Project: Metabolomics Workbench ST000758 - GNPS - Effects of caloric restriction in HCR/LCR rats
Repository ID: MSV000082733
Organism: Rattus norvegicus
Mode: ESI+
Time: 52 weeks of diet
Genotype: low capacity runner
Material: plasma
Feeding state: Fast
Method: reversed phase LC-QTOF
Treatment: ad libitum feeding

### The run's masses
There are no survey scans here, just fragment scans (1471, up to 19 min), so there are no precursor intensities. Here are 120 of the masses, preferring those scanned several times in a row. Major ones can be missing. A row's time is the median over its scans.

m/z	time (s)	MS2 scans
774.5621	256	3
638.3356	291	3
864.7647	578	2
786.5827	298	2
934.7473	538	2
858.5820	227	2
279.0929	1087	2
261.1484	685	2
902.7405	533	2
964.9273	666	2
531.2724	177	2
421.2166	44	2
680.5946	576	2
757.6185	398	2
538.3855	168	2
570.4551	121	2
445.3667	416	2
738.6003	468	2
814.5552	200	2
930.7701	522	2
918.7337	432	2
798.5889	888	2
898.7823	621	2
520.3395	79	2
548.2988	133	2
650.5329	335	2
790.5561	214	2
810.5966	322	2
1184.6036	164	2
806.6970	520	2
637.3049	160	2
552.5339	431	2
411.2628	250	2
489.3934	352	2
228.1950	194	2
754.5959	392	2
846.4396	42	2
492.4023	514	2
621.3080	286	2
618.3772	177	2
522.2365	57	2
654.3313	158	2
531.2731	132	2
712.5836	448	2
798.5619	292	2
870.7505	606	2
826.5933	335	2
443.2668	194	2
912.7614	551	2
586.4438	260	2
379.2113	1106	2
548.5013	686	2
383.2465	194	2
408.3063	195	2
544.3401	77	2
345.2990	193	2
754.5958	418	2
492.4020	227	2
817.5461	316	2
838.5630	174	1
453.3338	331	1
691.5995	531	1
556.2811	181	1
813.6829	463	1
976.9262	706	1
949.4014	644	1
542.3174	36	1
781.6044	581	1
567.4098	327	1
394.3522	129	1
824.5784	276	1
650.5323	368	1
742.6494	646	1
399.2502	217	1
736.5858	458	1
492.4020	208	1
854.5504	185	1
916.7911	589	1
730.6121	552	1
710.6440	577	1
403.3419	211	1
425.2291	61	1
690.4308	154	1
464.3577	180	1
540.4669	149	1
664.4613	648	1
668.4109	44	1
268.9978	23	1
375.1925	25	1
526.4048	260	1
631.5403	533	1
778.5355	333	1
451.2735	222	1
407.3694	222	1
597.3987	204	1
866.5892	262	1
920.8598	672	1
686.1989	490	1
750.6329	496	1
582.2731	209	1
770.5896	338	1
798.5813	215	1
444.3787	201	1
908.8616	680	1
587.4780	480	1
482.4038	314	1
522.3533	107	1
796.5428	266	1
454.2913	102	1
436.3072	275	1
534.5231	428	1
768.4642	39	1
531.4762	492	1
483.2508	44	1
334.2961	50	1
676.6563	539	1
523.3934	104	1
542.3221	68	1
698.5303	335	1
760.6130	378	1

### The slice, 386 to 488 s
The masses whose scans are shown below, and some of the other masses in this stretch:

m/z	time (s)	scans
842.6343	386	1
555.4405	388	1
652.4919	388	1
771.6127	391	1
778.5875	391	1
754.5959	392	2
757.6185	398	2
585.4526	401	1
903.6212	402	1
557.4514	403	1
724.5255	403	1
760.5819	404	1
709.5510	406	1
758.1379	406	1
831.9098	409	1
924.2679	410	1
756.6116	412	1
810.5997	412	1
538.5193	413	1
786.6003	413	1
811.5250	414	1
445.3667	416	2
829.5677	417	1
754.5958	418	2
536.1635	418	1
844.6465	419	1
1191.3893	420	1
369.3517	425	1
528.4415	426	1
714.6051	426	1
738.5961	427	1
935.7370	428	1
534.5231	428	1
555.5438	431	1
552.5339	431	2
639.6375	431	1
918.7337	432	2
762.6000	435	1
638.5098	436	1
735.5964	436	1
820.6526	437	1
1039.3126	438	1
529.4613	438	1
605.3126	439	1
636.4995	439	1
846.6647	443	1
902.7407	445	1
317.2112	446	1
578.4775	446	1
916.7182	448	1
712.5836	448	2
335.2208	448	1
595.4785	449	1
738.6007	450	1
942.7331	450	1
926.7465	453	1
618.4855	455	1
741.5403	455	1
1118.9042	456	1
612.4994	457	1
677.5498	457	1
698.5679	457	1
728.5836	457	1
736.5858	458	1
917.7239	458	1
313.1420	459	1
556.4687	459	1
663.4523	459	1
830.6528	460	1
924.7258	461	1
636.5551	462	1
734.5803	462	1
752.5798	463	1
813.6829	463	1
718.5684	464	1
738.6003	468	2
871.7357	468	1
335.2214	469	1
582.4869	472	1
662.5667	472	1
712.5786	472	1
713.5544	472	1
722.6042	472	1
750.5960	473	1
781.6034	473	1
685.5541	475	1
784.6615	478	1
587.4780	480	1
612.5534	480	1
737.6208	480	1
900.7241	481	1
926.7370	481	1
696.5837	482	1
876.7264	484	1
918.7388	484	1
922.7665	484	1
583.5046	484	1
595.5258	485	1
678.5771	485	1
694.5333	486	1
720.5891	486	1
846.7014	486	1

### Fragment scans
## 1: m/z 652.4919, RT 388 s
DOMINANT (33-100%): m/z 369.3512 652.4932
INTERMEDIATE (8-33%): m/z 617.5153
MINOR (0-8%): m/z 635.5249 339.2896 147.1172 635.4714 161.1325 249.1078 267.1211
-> C41H66NO5+; most likely C41H62O5 as [M+NH4]+. No structure assigned. Estimated probability 0.96. Likely class: Steroids and steroid derivatives.
Annotated peaks:
652.4932 C41H66NO5+ (precursor)
369.3512 C27H45+
339.2896 C21H39O3+

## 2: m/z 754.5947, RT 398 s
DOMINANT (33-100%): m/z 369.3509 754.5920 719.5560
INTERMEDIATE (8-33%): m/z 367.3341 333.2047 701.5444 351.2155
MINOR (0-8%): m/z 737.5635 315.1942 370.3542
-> C47H80NO6+; most likely C47H76O6 as [M+NH4]+. No structure assigned. Estimated probability 1.00. Likely class: Steroids and steroid derivatives.
Structure candidates for C47H76O6 [M+NH4]+, most likely first:
CCCCCC(C=CC1C2CC(OO2)C1CC=CCCCC(=O)OC1CCC2(C)C(=CCC3C2CCC2(C)C(C(C)CCCC(C)C)CCC32)C1)OO (9%)
CCCCCC(O)C=CC1C(=O)CC(O)C1CC(=O)CCCCC(=O)OC1CCC2(C)C(=CCC3C2CCC2(C)C(C(C)CCCC(C)C)CCC32)C1 (in silico) (8%)
CCCCCC=CCC(C=CC1C2CC(OO2)C1CCCC(=O)OC1CCC2(C)C(=CCC3C2CCC2(C)C(C(C)CCCC(C)C)CCC32)C1)OO (6%)
CCCCCC=CC=CC1CC(C(CC=CCCCC(=O)OC2CCC3(C)C(=CCC4C3CCC3(C)C(C(C)CCCC(C)C)CCC43)C2)OO)OO1 (4%)
none of these (73%)
Annotated peaks:
754.5920 C47H80NO6+ (precursor)
719.5560 C47H75O5+
369.3509 C27H45+
367.3341 C27H43+
351.2155 C20H31O5+
333.2047 C20H29O4+
315.1942 C20H27O3+

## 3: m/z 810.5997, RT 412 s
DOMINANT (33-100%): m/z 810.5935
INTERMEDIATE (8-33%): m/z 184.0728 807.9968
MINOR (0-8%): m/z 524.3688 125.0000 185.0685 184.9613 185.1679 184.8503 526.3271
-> PC 38:4, C46H84NO8P, [M+H]+; phosphatidylcholine by its class-specific fragments.
Annotated peaks:
810.5935 C46H85NO8P+ (precursor)
526.3271 C28H49NO6P+
524.3688 C26H55NO7P+
184.0728 C5H15NO4P+
125.0000 C2H6O4P+

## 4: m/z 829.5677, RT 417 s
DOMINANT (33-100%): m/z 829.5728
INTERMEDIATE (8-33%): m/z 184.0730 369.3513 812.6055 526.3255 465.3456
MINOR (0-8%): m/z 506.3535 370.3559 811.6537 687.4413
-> A weak lead: PC 36:5;O2, C44H78NO10P, [M+NH4]+. Estimated probability 0.66.
Annotated peaks:
829.5728 C44H82N2O10P+ (precursor)
369.3513 C27H45+
184.0730 C5H15NO4P+

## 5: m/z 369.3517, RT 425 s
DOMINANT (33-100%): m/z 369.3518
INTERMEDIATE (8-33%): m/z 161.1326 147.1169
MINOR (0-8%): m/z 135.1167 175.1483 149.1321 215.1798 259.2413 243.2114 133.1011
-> Ion formula C27H45+; adduct and structure open. Estimated probability 1.00. Likely class: Steroids and steroid derivatives.
Annotated peaks:
369.3518 C27H45+ (precursor)
259.2413 C19H31+
243.2114 C18H27+
215.1798 C16H23+
175.1483 C13H19+
161.1326 C12H17+
149.1321 C11H17+
147.1169 C11H15+
135.1167 C10H15+
133.1011 C10H13+

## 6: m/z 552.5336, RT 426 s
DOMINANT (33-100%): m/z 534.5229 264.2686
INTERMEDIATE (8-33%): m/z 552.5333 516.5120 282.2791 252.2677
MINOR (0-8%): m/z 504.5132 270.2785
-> Level 3: Cer 18:1;O2/17:0 | C35H69NO3 | [M+H]+.
Annotated peaks:
552.5333 C35H70NO3+ (precursor)
534.5229 C35H68NO2+
516.5120 C35H66NO+
282.2791 C18H36NO+
264.2686 C18H34N+
252.2677 C17H34N+

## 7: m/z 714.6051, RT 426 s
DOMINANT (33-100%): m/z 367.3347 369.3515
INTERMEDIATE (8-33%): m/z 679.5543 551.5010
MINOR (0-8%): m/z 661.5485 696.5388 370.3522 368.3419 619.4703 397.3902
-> Tentative composition C45H80NO5+. Estimated probability 0.72. Likely class: Steroids and steroid derivatives.
Annotated peaks:
551.5010 C35H67O4+
369.3515 C27H45+
367.3347 C27H43+

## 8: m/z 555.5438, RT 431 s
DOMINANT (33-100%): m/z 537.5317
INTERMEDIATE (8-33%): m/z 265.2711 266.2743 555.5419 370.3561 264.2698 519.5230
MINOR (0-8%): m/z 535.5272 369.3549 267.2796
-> Formula candidates: C34H71N2O3+, score 0.92. Top candidate: [M+H]+ of C34H70N2O3. If C34H71N2O3+: peaks explained: 537.5317 C34H69N2O2+, 519.5230 C34H67N2O+, 264.2698 C18H34N+.

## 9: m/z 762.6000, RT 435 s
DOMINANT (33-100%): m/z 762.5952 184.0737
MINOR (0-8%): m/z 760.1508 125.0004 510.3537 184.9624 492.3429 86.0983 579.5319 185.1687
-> phosphatidylcholine; PC 34:0; C42H84NO8P; [M+H]+.
Annotated peaks:
762.5952 C42H85NO8P+ (precursor)
510.3537 C25H53NO7P+
184.0737 C5H15NO4P+
125.0004 C2H6O4P+

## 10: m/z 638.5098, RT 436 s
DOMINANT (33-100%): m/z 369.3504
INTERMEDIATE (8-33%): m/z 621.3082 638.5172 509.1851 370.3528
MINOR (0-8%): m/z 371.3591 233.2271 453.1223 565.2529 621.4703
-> Tentative composition C41H68NO4+. Estimated probability 0.64.
Structure candidates for C41H64O4 [M+NH4]+, most likely first:
CC(C)CCCC(C)C1CCC2C3CC=C4CC(OC(=O)CCCCCOC(=O)C5CC6C=CC5C6)CCC4(C)C3CCC12C (44%)
none of these (56%)
Annotated peaks:
638.5172 C41H68NO4+ (precursor)
369.3504 C27H45+
233.2271 C17H29+

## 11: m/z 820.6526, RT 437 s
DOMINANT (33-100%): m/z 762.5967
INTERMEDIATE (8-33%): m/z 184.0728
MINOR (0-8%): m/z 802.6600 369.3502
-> Tentative composition C49H91NO6P+. This ion alone may not settle the call. Estimated probability 0.50.
Annotated peaks:
762.5967 C46H83O6P+•
184.0728 C5H15NO4P+

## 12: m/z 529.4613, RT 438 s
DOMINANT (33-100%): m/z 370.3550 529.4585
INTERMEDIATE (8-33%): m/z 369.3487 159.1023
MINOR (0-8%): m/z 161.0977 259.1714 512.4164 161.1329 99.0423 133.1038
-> Tentative composition C35H61O3+. This scan alone may not settle the call.

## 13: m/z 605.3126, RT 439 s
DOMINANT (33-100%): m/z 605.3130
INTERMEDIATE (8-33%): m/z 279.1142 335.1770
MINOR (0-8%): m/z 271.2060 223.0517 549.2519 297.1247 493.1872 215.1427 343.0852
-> [M+H]+ of C33H50O6P2. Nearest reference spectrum Bis (2,4-di-tert-butylphenyl) pentaerythritol diphosphite, CC(C)(C)c1ccc(OP2OCC3(CO2)COP(Oc2ccc(C(C)(C)C)cc2C(C)(C)C)OC3)c(C(C)(C)C)c1; the fit is partial, so an isomer is as likely.
Annotated peaks:
605.3130 C33H51O6P2+ (precursor)
271.2060 C19H27O+
223.0517 C11H12O3P+
215.1427 C15H19O+

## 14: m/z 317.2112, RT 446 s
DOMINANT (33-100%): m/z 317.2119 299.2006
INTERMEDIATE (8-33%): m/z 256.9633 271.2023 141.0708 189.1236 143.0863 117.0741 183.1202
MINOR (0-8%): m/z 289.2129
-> C20H29O3+; most likely C20H28O3 as [M+H]+. No structure assigned.

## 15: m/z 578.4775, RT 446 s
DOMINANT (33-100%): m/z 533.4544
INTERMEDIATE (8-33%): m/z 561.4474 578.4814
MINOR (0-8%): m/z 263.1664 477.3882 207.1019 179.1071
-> C35H64NO5+; most likely C35H60O5 as [M+NH4]+. No structure assigned. Estimated probability 0.82.
Annotated peaks:
578.4814 C35H64NO5+ (precursor)
561.4474 C35H61O5+
533.4544 C34H61O4+

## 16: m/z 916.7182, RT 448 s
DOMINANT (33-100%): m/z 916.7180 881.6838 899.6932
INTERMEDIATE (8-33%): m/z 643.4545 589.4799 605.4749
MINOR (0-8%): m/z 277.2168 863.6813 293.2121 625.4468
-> Tentative composition C55H98NO9+.
Annotated peaks:
916.7180 C55H98NO9+ (precursor)
899.6932 C55H95O9+
881.6838 C55H93O8+
863.6813 C55H91O7+
643.4545 C39H63O7+
605.4749 C37H65O6+
589.4799 C37H65O5+
293.2121 C18H29O3+
277.2168 C18H29O2+

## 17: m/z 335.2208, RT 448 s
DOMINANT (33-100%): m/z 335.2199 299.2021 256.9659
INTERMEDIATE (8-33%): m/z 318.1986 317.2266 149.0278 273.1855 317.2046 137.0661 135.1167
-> Tentative composition C20H31O4+.

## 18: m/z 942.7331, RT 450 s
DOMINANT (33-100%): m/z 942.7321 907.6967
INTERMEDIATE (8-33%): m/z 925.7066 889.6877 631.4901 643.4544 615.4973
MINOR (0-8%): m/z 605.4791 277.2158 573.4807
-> Tentative composition C55H101NNaO9+. This ion alone may not settle the call. Estimated probability 0.72.
Annotated peaks:
942.7321 C55H101NNaO9+ (precursor)
925.7066 C55H98NaO9+
643.4544 C37H64NaO7+

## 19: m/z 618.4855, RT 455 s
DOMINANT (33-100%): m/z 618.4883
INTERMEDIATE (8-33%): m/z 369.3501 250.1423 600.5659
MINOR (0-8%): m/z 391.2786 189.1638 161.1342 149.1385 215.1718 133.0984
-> Tentative composition C41H64NO3+. Estimated probability 0.52.
Structure candidates for C41H63NO3 [M+H]+, most likely first:
CCCCCc1ccc(C(C)=NOC(=O)OC2CCC3(C)C(=CCC4C3CCC3(C)C(C(C)CCCC(C)C)CCC43)C2)cc1 (34%)
CCCCCCC(=O)Nc1ccc(C(=O)OC2CCC3(C)C(=CCC4C3CCC3(C)C(C(C)CCCC(C)C)CCC43)C2)cc1 (6%)
none of these (60%)
Annotated peaks:
618.4883 C41H64NO3+ (precursor)
369.3501 C27H45+
250.1423 C14H20NO3+
189.1638 C14H21+

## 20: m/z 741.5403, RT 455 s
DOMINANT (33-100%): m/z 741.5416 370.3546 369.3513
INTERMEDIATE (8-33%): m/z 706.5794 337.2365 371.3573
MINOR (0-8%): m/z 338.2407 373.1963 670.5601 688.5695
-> C47H74NaO5+; most likely C47H74O5 as [M+Na]+. No structure assigned. Estimated probability 0.87. Likely class: Steroids and steroid derivatives. This ion alone may not settle the call.

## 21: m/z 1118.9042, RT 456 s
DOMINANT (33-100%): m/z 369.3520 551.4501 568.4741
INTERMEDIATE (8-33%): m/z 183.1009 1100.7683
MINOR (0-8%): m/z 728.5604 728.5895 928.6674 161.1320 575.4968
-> Tentative composition C74H120NO6+. Estimated probability 0.76. Likely class: Steroids and steroid derivatives. This ion alone may not settle the call.
Annotated peaks:
728.5604 C48H74NO4+
369.3520 C27H45+
183.1009 C10H15O3+

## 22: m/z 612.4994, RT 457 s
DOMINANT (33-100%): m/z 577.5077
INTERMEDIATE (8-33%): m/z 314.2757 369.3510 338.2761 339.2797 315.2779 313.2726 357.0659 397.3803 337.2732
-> Tentative composition C39H66NO4+. This scan alone may not settle the call.

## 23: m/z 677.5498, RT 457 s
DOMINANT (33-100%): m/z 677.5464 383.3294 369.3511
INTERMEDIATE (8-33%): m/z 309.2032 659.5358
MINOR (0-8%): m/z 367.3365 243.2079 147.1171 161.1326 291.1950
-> Tentative composition C45H73O4+. Estimated probability 0.66. Likely class: Steroids and steroid derivatives.
Annotated peaks:
677.5464 C45H73O4+ (precursor)
659.5358 C45H71O3+
383.3294 C27H43O+
369.3511 C27H45+
367.3365 C27H43+
291.1950 C18H27O3+
161.1326 C12H17+
147.1171 C11H15+

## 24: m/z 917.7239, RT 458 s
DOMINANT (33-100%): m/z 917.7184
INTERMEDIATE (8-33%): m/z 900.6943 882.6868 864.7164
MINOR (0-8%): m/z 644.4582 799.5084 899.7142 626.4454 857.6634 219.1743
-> Tentative composition C55H98NO9+. What was isolated is the M+1 isotope of that ion. Estimated probability 0.60.

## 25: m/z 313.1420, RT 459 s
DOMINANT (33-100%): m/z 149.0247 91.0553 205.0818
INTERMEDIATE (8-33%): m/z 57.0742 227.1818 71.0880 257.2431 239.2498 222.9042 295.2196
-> Small ions: 91.0553 C7H7+. Possible markers: 91.0553 (benzyl or tropylium).

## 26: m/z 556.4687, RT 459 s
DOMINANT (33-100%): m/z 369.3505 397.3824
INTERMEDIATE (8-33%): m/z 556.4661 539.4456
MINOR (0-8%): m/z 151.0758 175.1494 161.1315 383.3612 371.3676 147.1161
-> Precursor loses NH3 to 539.4456. Formula candidates: C34H63NNaO3+, score 0.10.

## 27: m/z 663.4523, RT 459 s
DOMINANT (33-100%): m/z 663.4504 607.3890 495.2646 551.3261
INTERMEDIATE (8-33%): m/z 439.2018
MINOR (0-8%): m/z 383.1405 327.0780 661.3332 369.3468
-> Tris(2,4-di-tert-butylphenyl)phosphate, C42H63O4P, [M+H]+, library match (level 2). SMILES CC(C)(C)c1ccc(OP(=O)(Oc2ccc(C(C)(C)C)cc2C(C)(C)C)Oc2ccc(C(C)(C)C)cc2C(C)(C)C)c(C(C)(C)C)c1. Compound class: Organic acids and derivatives / Organic phosphoric acids and derivatives.
Annotated peaks:
663.4504 C42H64O4P+ (precursor)
607.3890 C38H56O4P+
551.3261 C34H48O4P+
495.2646 C30H40O4P+
439.2018 C26H32O4P+
383.1405 C22H24O4P+

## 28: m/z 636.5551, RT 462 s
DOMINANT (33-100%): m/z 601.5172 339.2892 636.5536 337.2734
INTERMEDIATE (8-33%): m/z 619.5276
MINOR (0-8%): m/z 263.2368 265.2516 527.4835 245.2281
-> The fragments point to diacylglycerol: DG 18:1_18:2, C39H70O5, [M+NH4]+.
Annotated peaks:
636.5536 C39H74NO5+ (precursor)
619.5276 C39H71O5+
601.5172 C39H69O4+
339.2892 C21H39O3+
337.2734 C21H37O3+

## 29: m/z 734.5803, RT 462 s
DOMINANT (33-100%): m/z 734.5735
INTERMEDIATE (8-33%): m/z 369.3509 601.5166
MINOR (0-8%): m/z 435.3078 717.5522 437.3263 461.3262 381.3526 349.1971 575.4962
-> Formula candidates: C39H81N3O7P+, score 0.25.

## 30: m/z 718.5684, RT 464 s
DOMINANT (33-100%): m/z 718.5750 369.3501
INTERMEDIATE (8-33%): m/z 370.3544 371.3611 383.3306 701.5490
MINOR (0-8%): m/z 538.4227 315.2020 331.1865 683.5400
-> Tentative composition C45H77NNaO4+. This ion alone may not settle the call. Estimated probability 0.75.
Annotated peaks:
718.5750 C45H77NNaO4+ (precursor)
701.5490 C45H74NaO4+
331.1865 C18H28NaO4+

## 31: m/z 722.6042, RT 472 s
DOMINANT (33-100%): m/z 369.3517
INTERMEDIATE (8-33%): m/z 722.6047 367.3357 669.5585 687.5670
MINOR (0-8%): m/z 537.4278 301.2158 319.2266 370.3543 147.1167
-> [M+NH4]+ of CE 20:4;O2, C47H76O4. Estimated probability 0.92.
Annotated peaks:
722.6047 C47H80NO4+ (precursor)
687.5670 C47H75O3+
669.5585 C47H73O2+
537.4278 C36H57O3+
369.3517 C27H45+
367.3357 C27H43+
301.2158 C20H29O2+

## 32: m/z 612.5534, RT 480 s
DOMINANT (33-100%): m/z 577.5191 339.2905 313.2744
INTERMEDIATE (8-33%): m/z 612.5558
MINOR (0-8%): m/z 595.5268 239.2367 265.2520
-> DG 16:0_18:1, C37H70O5, [M+NH4]+; diacylglycerol by its class-specific fragments. Chain lengths come from the fragments; sn-positions and double-bond positions are open.
Annotated peaks:
612.5558 C37H74NO5+ (precursor)
595.5268 C37H71O5+
577.5191 C37H69O4+
339.2905 C21H39O3+
313.2744 C19H37O3+

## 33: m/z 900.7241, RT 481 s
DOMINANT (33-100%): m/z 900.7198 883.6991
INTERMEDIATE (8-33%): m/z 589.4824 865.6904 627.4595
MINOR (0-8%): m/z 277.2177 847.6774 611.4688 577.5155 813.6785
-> Precursor loses NH3 to 883.6991, H2O + NH3 to 865.6904.

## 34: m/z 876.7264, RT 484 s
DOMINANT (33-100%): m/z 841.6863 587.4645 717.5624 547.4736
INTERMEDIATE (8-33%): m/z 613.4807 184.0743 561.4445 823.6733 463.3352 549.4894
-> Tentative composition C53H98NO8+.
Annotated peaks:
841.6863 C53H93O7+
717.5624 C44H77O7+
587.4645 C37H63O5+
549.4894 C35H65O4+
547.4736 C35H63O4+
463.3352 C35H43+

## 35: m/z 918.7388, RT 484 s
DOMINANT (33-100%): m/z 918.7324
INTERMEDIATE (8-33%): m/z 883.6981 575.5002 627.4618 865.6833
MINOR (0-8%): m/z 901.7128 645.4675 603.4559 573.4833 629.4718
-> Tentative composition C55H100NO9+.
Annotated peaks:
918.7324 C55H100NO9+ (precursor)
901.7128 C55H97O9+
883.6981 C55H95O8+
575.5002 C37H67O4+

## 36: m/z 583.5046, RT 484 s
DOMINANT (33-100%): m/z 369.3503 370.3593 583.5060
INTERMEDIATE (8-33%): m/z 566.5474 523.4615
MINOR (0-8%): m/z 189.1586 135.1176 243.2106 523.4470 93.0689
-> Tentative composition C39H67O3+. Estimated probability 0.65.
Structure candidates for C39H66O3 [M+H]+, most likely first:
CC(C)CCCC(C)C1CCC2C3CC=C4CC(OC(=O)CCCCCCCCCCC=O)CCC4(C)C3CCC12C (in silico) (14%)
none of these (86%)
Annotated peaks:
583.5060 C39H67O3+ (precursor)
370.3593 C27H46+•
369.3503 C27H45+
243.2106 C18H27+
135.1176 C10H15+

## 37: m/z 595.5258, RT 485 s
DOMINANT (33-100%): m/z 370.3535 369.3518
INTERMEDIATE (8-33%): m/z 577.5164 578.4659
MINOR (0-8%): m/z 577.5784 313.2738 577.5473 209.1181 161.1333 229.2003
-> Appears at about the same time as scan 32, and the two masses fit one molecule, C37H70O5, as [M+NH4]+ there and [M+H]+ here. The ion is then C37H71O5+.

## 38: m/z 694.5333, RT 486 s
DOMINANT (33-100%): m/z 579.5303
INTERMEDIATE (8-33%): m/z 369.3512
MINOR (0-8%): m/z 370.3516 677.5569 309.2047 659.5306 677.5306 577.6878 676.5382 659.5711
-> Tentative composition C37H77NO8P+.

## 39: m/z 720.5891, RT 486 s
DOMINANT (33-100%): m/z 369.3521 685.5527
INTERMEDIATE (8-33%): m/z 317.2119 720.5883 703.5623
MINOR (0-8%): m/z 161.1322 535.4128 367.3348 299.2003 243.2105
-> [M+NH4]+ of C47H74O4; best candidate, uncertain: CCCCCC(O)C=CC1C(=O)C=CC1CC=CCCCC(=O)OC1CCC2(C)C(=CCC3C2CCC2(C)C(C(C)CCCC(C)C)CCC32)C1. Estimated probability 0.60. Likely class: Steroids and steroid derivatives.
Structure candidates for C47H74O4 [M+NH4]+, most likely first:
CCCCCC(O)C=CC1C(=O)C=CC1CC=CCCCC(=O)OC1CCC2(C)C(=CCC3C2CCC2(C)C(C(C)CCCC(C)C)CCC32)C1 (60%)
none of these (40%)
Annotated peaks:
720.5883 C47H78NO4+ (precursor)
703.5623 C47H75O4+
685.5527 C47H73O3+
369.3521 C27H45+
317.2119 C20H29O3+

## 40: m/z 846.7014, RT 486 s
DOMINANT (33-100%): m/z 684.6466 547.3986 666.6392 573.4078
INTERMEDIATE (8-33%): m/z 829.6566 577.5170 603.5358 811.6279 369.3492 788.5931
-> [M+H]+ of HexCer 42:0;O4, C48H95NO10.

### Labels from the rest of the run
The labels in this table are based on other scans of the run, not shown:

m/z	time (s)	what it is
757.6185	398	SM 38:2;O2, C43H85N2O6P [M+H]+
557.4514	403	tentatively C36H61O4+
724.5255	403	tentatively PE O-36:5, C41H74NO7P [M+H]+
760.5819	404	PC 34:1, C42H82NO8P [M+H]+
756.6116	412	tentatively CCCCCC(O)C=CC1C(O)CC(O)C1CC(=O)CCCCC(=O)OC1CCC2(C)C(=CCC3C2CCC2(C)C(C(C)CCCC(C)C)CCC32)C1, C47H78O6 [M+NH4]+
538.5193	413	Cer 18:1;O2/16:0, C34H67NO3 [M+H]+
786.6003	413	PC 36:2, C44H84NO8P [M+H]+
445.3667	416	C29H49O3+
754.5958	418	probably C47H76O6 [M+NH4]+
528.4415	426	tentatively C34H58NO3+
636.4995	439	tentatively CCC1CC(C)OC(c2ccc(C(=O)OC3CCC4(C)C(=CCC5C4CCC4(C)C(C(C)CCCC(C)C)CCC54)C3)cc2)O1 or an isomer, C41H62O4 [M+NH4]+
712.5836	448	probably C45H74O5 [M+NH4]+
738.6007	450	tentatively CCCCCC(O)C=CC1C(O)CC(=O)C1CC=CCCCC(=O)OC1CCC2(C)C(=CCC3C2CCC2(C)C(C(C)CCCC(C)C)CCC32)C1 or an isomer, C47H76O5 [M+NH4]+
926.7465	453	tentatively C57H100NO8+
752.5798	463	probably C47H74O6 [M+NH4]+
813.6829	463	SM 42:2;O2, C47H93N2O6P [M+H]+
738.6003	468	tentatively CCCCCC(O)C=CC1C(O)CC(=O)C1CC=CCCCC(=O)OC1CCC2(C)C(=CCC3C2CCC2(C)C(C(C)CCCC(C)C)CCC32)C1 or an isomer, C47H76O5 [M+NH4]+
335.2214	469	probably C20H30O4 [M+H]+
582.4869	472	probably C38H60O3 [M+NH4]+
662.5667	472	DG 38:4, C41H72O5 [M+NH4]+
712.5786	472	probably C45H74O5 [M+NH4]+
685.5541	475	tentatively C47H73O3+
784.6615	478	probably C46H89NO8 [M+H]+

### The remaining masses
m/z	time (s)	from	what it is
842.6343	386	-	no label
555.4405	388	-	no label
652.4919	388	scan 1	probably C41H62O5 [M+NH4]+
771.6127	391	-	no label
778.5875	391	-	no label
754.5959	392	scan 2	probably C47H76O6 [M+NH4]+
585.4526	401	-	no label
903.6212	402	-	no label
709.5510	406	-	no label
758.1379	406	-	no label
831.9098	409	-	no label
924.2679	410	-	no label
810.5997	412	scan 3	PC 38:4, C46H84NO8P [M+H]+
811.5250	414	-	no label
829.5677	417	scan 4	tentatively PC 36:5;O2, C44H78NO10P [M+NH4]+
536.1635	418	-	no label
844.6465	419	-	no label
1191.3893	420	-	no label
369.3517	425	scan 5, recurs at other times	C27H45+ (perhaps background, or a peak's tail)
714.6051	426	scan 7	tentatively C45H80NO5+
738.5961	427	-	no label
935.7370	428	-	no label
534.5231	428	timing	probably [M+H-H2O]+ of the molecule that gives 552.5339 (Cer 18:1;O2/17:0)
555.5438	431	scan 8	no label
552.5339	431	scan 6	Cer 18:1;O2/17:0, C35H69NO3 [M+H]+
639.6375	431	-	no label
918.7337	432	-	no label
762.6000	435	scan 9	PC 34:0, C42H84NO8P [M+H]+
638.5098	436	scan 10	tentatively C41H68NO4+
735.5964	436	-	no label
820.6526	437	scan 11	tentatively C49H91NO6P+
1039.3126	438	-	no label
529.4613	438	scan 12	tentatively C35H61O3+
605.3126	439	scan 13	tentatively Bis (2,4-di-tert-butylphenyl) pentaerythritol diphosphite or an isomer, C33H50O6P2 [M+H]+, usually a lab contaminant
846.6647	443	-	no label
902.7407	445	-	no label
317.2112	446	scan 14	probably C20H28O3 [M+H]+
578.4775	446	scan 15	probably C35H60O5 [M+NH4]+
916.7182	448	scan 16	tentatively C55H98NO9+
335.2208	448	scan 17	tentatively C20H31O4+
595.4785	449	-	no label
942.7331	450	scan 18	tentatively C55H101NNaO9+
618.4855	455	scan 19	tentatively C41H64NO3+
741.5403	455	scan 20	probably C47H74O5 [M+Na]+
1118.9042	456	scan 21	tentatively C74H120NO6+
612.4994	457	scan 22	tentatively C39H66NO4+
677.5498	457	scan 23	tentatively C45H73O4+
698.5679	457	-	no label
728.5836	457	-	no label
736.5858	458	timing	probably [M+NH4]+ of the molecule that gives 741.5403 (C47H74O5)
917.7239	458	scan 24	perhaps an isotope peak of C55H98NO9+
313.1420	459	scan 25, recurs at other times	no label (perhaps background, or a peak's tail)
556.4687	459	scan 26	no label
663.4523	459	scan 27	putatively Tris(2,4-di-tert-butylphenyl)phosphate, C42H63O4P [M+H]+, usually a lab contaminant
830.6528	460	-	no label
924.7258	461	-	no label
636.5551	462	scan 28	DG 18:1_18:2, C39H70O5 [M+NH4]+
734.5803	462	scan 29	no label
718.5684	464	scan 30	tentatively C45H77NNaO4+
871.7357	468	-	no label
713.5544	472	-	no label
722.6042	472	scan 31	CE 20:4;O2, C47H76O4 [M+NH4]+
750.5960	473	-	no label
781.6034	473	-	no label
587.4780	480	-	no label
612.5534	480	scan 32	DG 16:0_18:1, C37H70O5 [M+NH4]+
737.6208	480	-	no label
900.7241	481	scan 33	no label
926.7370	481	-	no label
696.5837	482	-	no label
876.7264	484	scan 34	tentatively C53H98NO8+
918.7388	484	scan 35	tentatively C55H100NO9+
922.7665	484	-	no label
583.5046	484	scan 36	tentatively C39H67O3+
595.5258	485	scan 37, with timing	probably [M+H]+ of the molecule that gives 612.5534 (DG 16:0_18:1)
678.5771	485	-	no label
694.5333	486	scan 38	tentatively C37H77NO8P+
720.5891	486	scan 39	tentatively CCCCCC(O)C=CC1C(=O)C=CC1CC=CCCCC(=O)OC1CCC2(C)C(=CCC3C2CCC2(C)C(C(C)CCCC(C)C)CCC32)C1, C47H74O4 [M+NH4]+
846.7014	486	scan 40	likely HexCer 42:0;O4, C48H95NO10 [M+H]+

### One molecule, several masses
- At 431 s, 2 masses probably come from one molecule, Cer 18:1;O2/17:0 (C35H69NO3): 552.5339 [M+H]+ and 534.5231 [M+H-H2O]+.
- At 455 s, 2 masses probably come from one molecule, C47H74O5: 741.5403 [M+Na]+ and 736.5858 [M+NH4]+.
- At 480 s, 2 masses probably come from one molecule, DG 16:0_18:1 (C37H70O5): 612.5534 [M+NH4]+ and 595.5258 [M+H]+.